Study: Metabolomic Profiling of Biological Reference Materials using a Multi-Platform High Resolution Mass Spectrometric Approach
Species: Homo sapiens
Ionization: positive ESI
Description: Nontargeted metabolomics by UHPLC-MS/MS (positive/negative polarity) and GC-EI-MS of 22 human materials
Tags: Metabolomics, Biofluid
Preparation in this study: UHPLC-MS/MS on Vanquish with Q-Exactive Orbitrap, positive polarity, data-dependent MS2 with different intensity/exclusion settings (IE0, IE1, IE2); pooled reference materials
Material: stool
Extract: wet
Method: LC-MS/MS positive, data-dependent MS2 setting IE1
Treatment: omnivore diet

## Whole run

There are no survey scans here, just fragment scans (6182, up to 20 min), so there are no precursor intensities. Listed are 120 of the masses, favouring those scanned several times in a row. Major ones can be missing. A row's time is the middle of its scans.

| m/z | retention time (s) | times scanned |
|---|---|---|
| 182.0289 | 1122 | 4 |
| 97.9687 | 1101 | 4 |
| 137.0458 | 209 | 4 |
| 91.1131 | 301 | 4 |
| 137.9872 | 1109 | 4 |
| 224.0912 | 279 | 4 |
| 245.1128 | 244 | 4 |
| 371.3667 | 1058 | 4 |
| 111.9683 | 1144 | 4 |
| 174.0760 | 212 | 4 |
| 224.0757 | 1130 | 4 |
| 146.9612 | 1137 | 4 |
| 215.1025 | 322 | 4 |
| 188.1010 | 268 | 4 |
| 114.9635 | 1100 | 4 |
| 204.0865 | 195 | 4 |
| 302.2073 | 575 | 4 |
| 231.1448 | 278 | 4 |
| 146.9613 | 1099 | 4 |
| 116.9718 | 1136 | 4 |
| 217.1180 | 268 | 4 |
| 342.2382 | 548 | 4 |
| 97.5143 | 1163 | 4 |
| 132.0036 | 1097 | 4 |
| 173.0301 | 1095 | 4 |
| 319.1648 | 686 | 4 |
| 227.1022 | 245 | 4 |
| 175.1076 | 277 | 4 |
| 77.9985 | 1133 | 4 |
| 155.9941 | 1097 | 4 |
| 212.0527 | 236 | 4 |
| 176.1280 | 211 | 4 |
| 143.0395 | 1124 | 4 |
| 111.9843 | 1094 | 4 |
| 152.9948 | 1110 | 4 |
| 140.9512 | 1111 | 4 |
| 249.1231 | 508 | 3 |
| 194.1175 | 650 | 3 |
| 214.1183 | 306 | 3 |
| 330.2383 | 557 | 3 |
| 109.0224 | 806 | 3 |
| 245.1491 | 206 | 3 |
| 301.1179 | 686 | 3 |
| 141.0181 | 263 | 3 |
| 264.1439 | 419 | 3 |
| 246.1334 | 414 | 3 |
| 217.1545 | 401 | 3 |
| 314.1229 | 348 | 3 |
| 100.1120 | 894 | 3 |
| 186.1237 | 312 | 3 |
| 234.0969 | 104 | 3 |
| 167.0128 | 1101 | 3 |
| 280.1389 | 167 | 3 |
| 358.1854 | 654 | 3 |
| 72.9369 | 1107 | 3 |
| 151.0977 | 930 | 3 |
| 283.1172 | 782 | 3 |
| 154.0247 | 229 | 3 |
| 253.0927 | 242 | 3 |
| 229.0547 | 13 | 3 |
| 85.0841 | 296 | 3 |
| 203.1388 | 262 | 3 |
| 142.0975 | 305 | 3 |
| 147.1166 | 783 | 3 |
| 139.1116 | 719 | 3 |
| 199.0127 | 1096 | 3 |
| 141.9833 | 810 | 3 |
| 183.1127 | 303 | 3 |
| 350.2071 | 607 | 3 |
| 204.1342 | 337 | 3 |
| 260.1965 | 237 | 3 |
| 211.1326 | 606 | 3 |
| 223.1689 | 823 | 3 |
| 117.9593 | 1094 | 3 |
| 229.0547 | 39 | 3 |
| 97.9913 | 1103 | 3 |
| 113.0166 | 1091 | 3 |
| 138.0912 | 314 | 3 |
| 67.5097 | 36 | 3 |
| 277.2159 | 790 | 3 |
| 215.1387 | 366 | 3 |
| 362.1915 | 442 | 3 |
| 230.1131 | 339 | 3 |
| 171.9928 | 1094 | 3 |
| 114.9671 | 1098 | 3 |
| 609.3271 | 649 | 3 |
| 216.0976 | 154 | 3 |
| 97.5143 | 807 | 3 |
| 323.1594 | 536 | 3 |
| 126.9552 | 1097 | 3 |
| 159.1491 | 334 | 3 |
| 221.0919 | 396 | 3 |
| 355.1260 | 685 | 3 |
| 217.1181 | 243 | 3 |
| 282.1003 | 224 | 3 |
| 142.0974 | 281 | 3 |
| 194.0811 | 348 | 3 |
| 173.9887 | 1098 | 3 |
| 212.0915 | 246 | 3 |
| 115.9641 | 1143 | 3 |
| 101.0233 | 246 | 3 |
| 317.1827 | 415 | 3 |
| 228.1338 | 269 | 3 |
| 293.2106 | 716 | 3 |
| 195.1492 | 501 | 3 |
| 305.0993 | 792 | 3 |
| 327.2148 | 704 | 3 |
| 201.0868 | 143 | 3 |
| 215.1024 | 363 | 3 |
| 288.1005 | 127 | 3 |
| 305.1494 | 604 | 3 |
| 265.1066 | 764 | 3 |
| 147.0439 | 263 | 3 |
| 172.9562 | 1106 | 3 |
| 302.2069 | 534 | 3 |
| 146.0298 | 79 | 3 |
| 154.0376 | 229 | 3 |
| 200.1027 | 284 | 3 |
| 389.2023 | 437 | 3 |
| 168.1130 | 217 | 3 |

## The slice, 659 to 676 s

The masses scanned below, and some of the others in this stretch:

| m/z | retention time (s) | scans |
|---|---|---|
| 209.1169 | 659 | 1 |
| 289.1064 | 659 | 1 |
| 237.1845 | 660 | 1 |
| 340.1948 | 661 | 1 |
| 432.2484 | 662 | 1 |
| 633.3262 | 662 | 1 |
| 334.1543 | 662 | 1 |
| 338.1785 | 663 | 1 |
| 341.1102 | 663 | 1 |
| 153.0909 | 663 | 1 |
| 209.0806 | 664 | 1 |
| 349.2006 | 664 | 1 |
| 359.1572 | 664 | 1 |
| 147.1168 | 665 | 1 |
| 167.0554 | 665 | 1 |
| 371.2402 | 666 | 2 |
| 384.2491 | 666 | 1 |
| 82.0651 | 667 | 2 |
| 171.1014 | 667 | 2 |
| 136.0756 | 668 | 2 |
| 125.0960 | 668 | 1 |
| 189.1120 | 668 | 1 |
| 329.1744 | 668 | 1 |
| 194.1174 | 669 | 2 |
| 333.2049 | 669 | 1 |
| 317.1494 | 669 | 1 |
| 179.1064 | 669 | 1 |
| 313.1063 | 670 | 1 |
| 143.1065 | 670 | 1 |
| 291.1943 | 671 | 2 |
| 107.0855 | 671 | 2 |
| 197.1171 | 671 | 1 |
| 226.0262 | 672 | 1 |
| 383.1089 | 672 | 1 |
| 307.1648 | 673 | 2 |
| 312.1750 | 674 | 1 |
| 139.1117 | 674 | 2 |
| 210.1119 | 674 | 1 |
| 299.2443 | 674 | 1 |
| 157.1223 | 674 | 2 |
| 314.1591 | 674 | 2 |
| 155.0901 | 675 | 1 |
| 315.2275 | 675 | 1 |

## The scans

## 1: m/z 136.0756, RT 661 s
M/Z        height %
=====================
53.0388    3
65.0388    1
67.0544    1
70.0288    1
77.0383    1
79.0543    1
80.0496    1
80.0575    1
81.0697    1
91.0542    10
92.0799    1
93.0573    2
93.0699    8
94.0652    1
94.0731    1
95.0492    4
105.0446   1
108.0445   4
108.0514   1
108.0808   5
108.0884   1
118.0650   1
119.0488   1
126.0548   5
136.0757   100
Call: Composition C8H10NO+; not identified further. May be an in-source fragment. (p = 1.00).
Fragment ions: 53.0388 C4H5+ (C4H5NO lost); 65.0388 C5H5+ (C3H5NO lost); 67.0544 C5H7+ (C3H3NO lost); 70.0288 C3H4NO+ (C5H6 lost); 77.0383 C6H5+ (C2H5NO lost); 79.0543 C6H7+ (C2H3NO lost); 80.0496 C5H6N+ (C3H4O lost); 81.0697 C6H9+ (C2HNO lost); 91.0542 C7H7+ (CH3NO lost); 93.0699 C7H9+ (HNCO lost); 94.0652 C6H8N+ (C2H2O lost); 95.0492 C6H7O+ (C2H3N lost); 108.0445 C6H6NO+ (C2H4 lost); 108.0808 C7H10N+ (CO lost); 118.0650 C8H8N+ (H2O lost); 119.0488 C8H7O+ (NH3 lost); 136.0757 precursor

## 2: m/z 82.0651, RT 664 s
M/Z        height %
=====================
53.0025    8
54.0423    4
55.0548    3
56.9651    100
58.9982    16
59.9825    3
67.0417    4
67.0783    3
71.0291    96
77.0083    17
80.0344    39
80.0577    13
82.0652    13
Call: Composition C5H8N+; not identified further. Another ion of the same compound would help confirm this. Some main peaks are unassigned, so the spectrum may be mixed.

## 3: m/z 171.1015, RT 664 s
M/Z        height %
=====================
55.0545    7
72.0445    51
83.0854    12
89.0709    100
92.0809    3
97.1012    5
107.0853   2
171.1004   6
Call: Composition C9H15O3+; not identified further.

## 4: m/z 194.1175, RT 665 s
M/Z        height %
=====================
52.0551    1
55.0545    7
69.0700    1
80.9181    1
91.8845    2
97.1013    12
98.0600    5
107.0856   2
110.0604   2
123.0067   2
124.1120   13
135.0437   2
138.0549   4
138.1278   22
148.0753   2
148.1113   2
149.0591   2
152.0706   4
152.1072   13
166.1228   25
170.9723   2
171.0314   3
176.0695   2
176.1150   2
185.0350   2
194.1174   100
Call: Composition C11H16NO2+; not identified further. (p = 0.92).
Fragment ions: 55.0545 C4H7+; 69.0700 C5H9+; 97.1013 C7H13+ (C4H3NO2 lost); 98.0600 C5H8NO+ (C6H8O lost); 107.0856 C8H11+ (C3H5NO2 lost); 110.0604 C6H8NO+ (C5H8O lost); 124.1120 C8H14N+ (C3H2O2 lost); 135.0437 C8H7O2+ (C3H9N lost); 138.0549 C7H8NO2+ (C4H8 lost); 138.1278 C9H16N+ (C2O2 lost); 148.0753 C9H10NO+ (C2H6O lost); 148.1113 C10H14N+ (CH2O2 lost); 149.0591 C9H9O2+ (C2H7N lost); 152.0706 C8H10NO2+ (C3H6 lost); 152.1072 C9H14NO+ (C2H2O lost); 166.1228 C10H16NO+ (CO lost); 194.1174 precursor

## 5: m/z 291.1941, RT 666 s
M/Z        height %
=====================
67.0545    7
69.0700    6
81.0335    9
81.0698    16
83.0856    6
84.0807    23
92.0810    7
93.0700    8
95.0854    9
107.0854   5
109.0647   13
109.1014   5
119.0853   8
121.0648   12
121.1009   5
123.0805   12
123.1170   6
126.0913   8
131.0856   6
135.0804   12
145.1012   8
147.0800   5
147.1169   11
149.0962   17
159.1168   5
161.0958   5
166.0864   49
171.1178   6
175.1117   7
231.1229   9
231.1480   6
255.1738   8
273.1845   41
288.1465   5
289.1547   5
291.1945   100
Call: Precursor loses H2O to 273.1845, 2 H2O to 255.1738. Fragments with one fitting formula: 159.1168 C12H15+, 149.0962 C10H13O+, 147.1169 C11H15+, 145.1012 C11H13+, 135.0804 C9H11O+, 131.0856 C10H11+, 126.0913 C7H12NO+, 123.1170 C9H15+, 123.0805 C8H11O+, 121.1009 C9H13+, 121.0648 C8H9O+, 119.0853 C9H11+, 109.1014 C8H13+, 109.0647 C7H9O+, 107.0854 C8H11+, 95.0854 C7H11+, 93.0700 C7H9+, 84.0807 C5H10N+, 83.0856 C6H11+, 81.0698 C6H9+, 81.0335 C5H5O+, 69.0700 C5H9+, 67.0545 C5H7+. Commonly read as 84.0807 (lysine or pipecolate immonium), though other structures fit. Formula: undetermined. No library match.

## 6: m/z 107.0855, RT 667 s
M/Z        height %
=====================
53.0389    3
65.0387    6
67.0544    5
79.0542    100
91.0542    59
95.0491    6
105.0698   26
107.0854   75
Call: Composition C8H11+; not identified further. (p = 1.00).
Fragment ions: 65.0387 C5H5+ (C3H6 lost); 67.0544 C5H7+ (C3H4 lost); 79.0542 C6H7+ (C2H4 lost); 91.0542 C7H7+ (CH4 lost); 107.0854 precursor

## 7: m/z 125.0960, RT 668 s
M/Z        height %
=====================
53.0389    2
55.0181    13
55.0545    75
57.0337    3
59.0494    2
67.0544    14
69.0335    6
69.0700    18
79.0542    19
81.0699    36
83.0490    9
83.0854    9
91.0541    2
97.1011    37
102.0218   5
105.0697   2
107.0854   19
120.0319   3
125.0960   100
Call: Composition C8H13O+; not identified further. (p = 1.00).
Fragment ions: 55.0181 C3H3O+ (C5H10 lost); 55.0545 C4H7+ (C4H6O lost); 57.0337 C3H5O+ (C5H8 lost); 67.0544 C5H7+ (C3H6O lost); 69.0335 C4H5O+ (C4H8 lost); 69.0700 C5H9+ (C3H4O lost); 79.0542 C6H7+ (C2H6O lost); 81.0699 C6H9+ (C2H4O lost); 83.0490 C5H7O+ (C3H6 lost); 83.0854 C6H11+ (C2H2O lost); 97.1011 C7H13+ (CO lost); 107.0854 C8H11+ (H2O lost); 125.0960 precursor

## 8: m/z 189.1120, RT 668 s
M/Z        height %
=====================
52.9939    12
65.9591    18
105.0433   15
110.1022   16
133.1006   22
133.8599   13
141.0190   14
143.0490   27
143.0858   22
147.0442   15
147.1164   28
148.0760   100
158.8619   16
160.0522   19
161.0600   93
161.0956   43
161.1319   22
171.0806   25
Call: Best ion formula, uncertain: C9H17O4+. This scan alone may not settle the call.

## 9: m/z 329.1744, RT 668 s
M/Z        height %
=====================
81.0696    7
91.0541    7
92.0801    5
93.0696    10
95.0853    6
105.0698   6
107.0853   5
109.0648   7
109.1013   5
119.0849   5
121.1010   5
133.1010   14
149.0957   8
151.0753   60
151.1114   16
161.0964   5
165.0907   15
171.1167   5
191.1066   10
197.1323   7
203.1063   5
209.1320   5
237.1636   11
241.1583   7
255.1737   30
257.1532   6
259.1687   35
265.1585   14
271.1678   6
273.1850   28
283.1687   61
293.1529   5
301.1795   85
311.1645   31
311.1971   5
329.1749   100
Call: Composition C20H25O4+; not identified further. (p = 0.99).
Fragment ions: 81.0696 C6H9+; 91.0541 C7H7+; 93.0696 C7H9+; 95.0853 C7H11+; 105.0698 C8H9+; 107.0853 C8H11+; 109.0648 C7H9O+; 109.1013 C8H13+; 119.0849 C9H11+; 121.1010 C9H13+; 133.1010 C10H13+; 149.0957 C10H13O+; 151.0753 C9H11O2+; 151.1114 C10H15O+; 161.0964 C11H13O+; 165.0907 C10H13O2+; 171.1167 C13H15+; 191.1066 C12H15O2+; 197.1323 C15H17+; 203.1063 C13H15O2+; 209.1320 C16H17+; 237.1636 C18H21+ (C2H4O4 lost); 241.1583 C17H21O+ (C3H4O3 lost); 255.1737 C18H23O+ (C2H2O3 lost); 257.1532 C17H21O2+ (C3H4O2 lost); 259.1687 C17H23O2+ (C3H2O2 lost); 265.1585 C19H21O+ (CH2O2 + H2O lost); 273.1850 C18H25O2+ (C2O2 lost); 283.1687 C19H23O2+ (CH2O2 lost); 293.1529 C20H21O2+ (2 H2O lost); 301.1795 C19H25O3+ (CO lost); 311.1645 C20H23O3+ (H2O lost); 329.1749 precursor

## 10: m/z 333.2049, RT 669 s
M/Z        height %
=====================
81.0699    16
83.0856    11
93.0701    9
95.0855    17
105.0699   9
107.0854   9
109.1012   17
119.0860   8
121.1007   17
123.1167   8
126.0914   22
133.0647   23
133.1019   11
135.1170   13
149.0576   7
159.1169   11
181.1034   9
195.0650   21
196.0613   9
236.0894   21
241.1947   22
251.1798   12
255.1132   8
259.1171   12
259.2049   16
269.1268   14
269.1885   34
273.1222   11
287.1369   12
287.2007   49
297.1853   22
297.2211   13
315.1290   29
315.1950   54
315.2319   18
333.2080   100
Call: Composition C20H29O4+; not identified further. (p = 0.93).
Fragment ions: 81.0699 C6H9+; 83.0856 C6H11+; 93.0701 C7H9+; 95.0855 C7H11+; 105.0699 C8H9+; 107.0854 C8H11+; 109.1012 C8H13+; 119.0860 C9H11+; 121.1007 C9H13+; 123.1167 C9H15+; 133.0647 C9H9O+; 133.1019 C10H13+; 135.1170 C10H15+; 159.1169 C12H15+; 195.0650 C10H11O4+; 241.1947 C18H25+ (C2H4O4 lost); 251.1798 C19H23+; 259.2049 C18H27O+ (C2H2O3 lost); 287.2007 C19H27O2+ (CH2O2 lost); 297.1853 C20H25O2+ (2 H2O lost); 315.1950 C20H27O3+ (H2O lost); 333.2080 precursor

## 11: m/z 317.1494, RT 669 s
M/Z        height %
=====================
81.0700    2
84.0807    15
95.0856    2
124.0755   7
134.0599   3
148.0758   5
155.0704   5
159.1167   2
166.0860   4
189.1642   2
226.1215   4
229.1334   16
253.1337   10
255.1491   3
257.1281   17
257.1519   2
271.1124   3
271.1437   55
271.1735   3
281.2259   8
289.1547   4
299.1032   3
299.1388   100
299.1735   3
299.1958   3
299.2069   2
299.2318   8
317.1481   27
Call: Likely formula C17H20N2O4 ([M+H]+, ion C17H21N2O4+). (p = 0.89).
Fragment ions: 84.0807 C5H10N+; 124.0755 C7H10NO+; 148.0758 C9H10NO+; 155.0704 C8H11O3+; 166.0860 C9H12NO2+; 229.1334 C14H17N2O+ (C3H4O3 lost); 253.1337 C16H17N2O+ (CH2O2 + H2O lost); 257.1281 C15H17N2O2+ (C2H4O2 lost); 271.1437 C16H19N2O2+ (CH2O2 lost); 289.1547 C16H21N2O3+ (CO lost); 299.1388 C17H19N2O3+ (H2O lost); 317.1481 precursor

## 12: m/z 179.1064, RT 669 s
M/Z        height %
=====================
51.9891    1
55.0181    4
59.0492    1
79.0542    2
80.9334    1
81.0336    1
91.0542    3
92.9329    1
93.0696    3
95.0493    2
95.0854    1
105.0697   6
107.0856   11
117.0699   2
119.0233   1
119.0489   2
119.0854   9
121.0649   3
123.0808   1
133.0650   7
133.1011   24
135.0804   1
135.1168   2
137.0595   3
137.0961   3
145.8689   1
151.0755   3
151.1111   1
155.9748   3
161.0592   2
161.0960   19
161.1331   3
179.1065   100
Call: Composition C11H15O2+; not identified further. (p = 1.00).
Fragment ions: 55.0181 C3H3O+; 59.0492 C3H7O+; 79.0542 C6H7+; 81.0336 C5H5O+ (C6H10O lost); 91.0542 C7H7+ (C4H8O2 lost); 93.0696 C7H9+ (C4H6O2 lost); 95.0493 C6H7O+ (C5H8O lost); 95.0854 C7H11+ (C4H4O2 lost); 105.0697 C8H9+ (C3H6O2 lost); 107.0856 C8H11+ (C3H4O2 lost); 117.0699 C9H9+ (C2H6O2 lost); 119.0489 C8H7O+ (C3H8O lost); 119.0854 C9H11+ (C2H4O2 lost); 121.0649 C8H9O+ (C3H6O lost); 123.0808 C8H11O+ (C3H4O lost); 133.0650 C9H9O+ (C2H6O lost); 133.1011 C10H13+ (CH2O2 lost); 135.0804 C9H11O+ (C2H4O lost); 135.1168 C10H15+ (CO2 lost); 137.0595 C8H9O2+ (C3H6 lost); 137.0961 C9H13O+ (C2H2O lost); 151.0755 C9H11O2+ (C2H4 lost); 151.1111 C10H15O+ (CO lost); 161.0960 C11H13O+ (H2O lost); 179.1065 precursor

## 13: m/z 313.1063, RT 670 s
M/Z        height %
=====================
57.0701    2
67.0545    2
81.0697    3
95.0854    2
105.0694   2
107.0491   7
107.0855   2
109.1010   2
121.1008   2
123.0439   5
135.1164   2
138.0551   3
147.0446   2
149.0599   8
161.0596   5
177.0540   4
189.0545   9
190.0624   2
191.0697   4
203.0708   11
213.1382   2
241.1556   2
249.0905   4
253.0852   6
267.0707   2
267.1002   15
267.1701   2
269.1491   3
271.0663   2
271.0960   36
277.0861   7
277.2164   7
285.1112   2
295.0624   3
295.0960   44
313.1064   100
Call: Composition C18H17O5+; not identified further. (p = 1.00).
Fragment ions: 81.0697 C6H9+; 95.0854 C7H11+; 107.0491 C7H7O+; 107.0855 C8H11+; 123.0439 C7H7O2+; 149.0599 C9H9O2+; 161.0596 C10H9O2+; 177.0540 C10H9O3+; 189.0545 C11H9O3+; 191.0697 C11H11O3+; 203.0708 C12H11O3+; 249.0905 C17H13O2+ (CH2O2 + H2O lost); 253.0852 C16H13O3+ (C2H4O2 lost); 271.0960 C16H15O4+ (C2H2O lost); 277.0861 C18H13O3+ (2 H2O lost); 295.0960 C18H15O4+ (H2O lost); 313.1064 precursor

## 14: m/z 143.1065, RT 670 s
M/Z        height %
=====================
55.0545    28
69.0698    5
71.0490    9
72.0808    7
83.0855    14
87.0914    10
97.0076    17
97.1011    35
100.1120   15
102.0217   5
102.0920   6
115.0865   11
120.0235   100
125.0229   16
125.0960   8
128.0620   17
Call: Likely formula C8H14O2 ([M+H]+, ion C8H15O2+).

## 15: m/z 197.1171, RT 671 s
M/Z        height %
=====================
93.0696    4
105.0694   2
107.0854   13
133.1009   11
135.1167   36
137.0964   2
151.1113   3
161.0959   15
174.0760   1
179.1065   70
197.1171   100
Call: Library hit: Loliolide; C11H16O3; [M+H]+; CC1(C)CC(O)CC2(C)OC(=O)C=C12. A positional isomer or stereoisomer could give the same spectrum.
Fragment ions: 93.0696 C7H9+; 105.0694 C8H9+ (C3H8O3 lost); 107.0854 C8H11+ (C3H6O3 lost); 133.1009 C10H13+ (CH2O2 + H2O lost); 135.1167 C10H15+ (CH2O3 lost); 137.0964 C9H13O+ (C2H4O2 lost); 151.1113 C10H15O+ (CH2O2 lost); 161.0959 C11H13O+ (2 H2O lost); 179.1065 C11H15O2+ (H2O lost); 197.1171 precursor

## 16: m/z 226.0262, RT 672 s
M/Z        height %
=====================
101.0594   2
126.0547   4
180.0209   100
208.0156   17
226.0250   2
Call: Likely formula C10H8ClNO3 ([M+H]+, ion C10H9ClNO3+). (p = 0.85).
Fragment ions: 180.0209 C9H7ClNO+ (CH2O2 lost); 208.0156 C10H7ClNO2+ (H2O lost); 226.0250 precursor

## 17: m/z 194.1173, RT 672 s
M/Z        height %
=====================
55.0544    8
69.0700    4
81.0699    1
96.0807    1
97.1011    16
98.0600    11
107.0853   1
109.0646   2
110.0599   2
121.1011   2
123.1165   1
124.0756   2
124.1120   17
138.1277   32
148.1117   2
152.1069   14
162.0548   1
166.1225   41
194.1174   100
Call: Composition C11H16NO2+; not identified further. (p = 0.92).
Fragment ions: 55.0544 C4H7+; 69.0700 C5H9+; 97.1011 C7H13+ (C4H3NO2 lost); 98.0600 C5H8NO+ (C6H8O lost); 109.0646 C7H9O+ (C4H7NO lost); 110.0599 C6H8NO+ (C5H8O lost); 121.1011 C9H13+ (C2H3NO2 lost); 124.0756 C7H10NO+ (C4H6O lost); 124.1120 C8H14N+ (C3H2O2 lost); 138.1277 C9H16N+ (C2O2 lost); 148.1117 C10H14N+ (CH2O2 lost); 152.1069 C9H14NO+ (C2H2O lost); 166.1225 C10H16NO+ (CO lost); 194.1174 precursor

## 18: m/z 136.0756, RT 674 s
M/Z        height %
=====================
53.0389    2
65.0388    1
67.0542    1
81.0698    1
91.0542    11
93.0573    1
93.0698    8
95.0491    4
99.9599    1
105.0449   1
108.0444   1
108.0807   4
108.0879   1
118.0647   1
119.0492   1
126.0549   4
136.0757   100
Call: Composition C8H10NO+; not identified further. (p = 1.00).
Fragment ions: 53.0389 C4H5+ (C4H5NO lost); 65.0388 C5H5+ (C3H5NO lost); 67.0542 C5H7+ (C3H3NO lost); 81.0698 C6H9+ (C2HNO lost); 91.0542 C7H7+ (CH3NO lost); 93.0698 C7H9+ (HNCO lost); 95.0491 C6H7O+ (C2H3N lost); 108.0444 C6H6NO+ (C2H4 lost); 108.0807 C7H10N+ (CO lost); 118.0647 C8H8N+ (H2O lost); 119.0492 C8H7O+ (NH3 lost); 136.0757 precursor

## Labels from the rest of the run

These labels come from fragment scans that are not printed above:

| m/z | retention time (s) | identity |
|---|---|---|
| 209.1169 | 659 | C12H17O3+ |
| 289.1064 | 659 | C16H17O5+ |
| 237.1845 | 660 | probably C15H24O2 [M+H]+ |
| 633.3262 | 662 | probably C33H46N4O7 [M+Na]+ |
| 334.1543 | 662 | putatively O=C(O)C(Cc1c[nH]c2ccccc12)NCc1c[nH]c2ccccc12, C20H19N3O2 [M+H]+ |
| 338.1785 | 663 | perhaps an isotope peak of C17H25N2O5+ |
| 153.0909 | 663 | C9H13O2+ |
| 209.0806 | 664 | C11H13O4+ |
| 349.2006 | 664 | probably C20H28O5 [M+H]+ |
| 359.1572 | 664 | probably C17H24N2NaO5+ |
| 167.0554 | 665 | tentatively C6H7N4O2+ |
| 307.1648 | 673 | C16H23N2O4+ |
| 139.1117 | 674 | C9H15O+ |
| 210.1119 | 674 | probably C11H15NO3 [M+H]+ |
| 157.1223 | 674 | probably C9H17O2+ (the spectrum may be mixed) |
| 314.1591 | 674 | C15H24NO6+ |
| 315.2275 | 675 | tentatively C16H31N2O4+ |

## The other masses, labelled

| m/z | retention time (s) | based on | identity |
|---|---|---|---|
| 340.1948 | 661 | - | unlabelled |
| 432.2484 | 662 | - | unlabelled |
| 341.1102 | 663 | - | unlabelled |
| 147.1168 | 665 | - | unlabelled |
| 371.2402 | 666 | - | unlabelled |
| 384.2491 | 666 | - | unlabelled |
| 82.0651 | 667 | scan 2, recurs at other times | probably C5H8N+ (the spectrum may be mixed) (perhaps background, or a peak's tail) |
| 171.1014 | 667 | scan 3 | probably C9H15O3+ |
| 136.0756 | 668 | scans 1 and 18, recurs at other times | C8H10NO+ (perhaps background, or a peak's tail) |
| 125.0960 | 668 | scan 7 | C8H13O+ |
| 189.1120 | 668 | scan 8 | tentatively C9H17O4+ |
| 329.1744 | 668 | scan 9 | C20H25O4+ |
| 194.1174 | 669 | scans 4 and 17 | C11H16NO2+ |
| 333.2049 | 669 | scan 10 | C20H29O4+ |
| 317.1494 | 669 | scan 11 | probably C17H20N2O4 [M+H]+ |
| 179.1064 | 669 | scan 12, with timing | probably [M+H-H2O]+ of the molecule that gives 197.1171 (putatively Loliolide) |
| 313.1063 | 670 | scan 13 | C18H17O5+ |
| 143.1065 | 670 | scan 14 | probably C8H14O2 [M+H]+ |
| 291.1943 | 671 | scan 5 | unlabelled |
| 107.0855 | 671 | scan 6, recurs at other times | C8H11+ (perhaps background, or a peak's tail) |
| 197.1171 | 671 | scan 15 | putatively Loliolide, C11H16O3 [M+H]+ |
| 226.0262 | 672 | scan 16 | probably C10H8ClNO3 [M+H]+ |
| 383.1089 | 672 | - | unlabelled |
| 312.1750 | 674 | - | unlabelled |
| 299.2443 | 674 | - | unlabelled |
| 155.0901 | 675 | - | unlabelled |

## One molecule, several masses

- At 671 s, 2 masses probably come from one molecule, putatively Loliolide (C11H16O3): 197.1171 [M+H]+ and 179.1064 [M+H-H2O]+.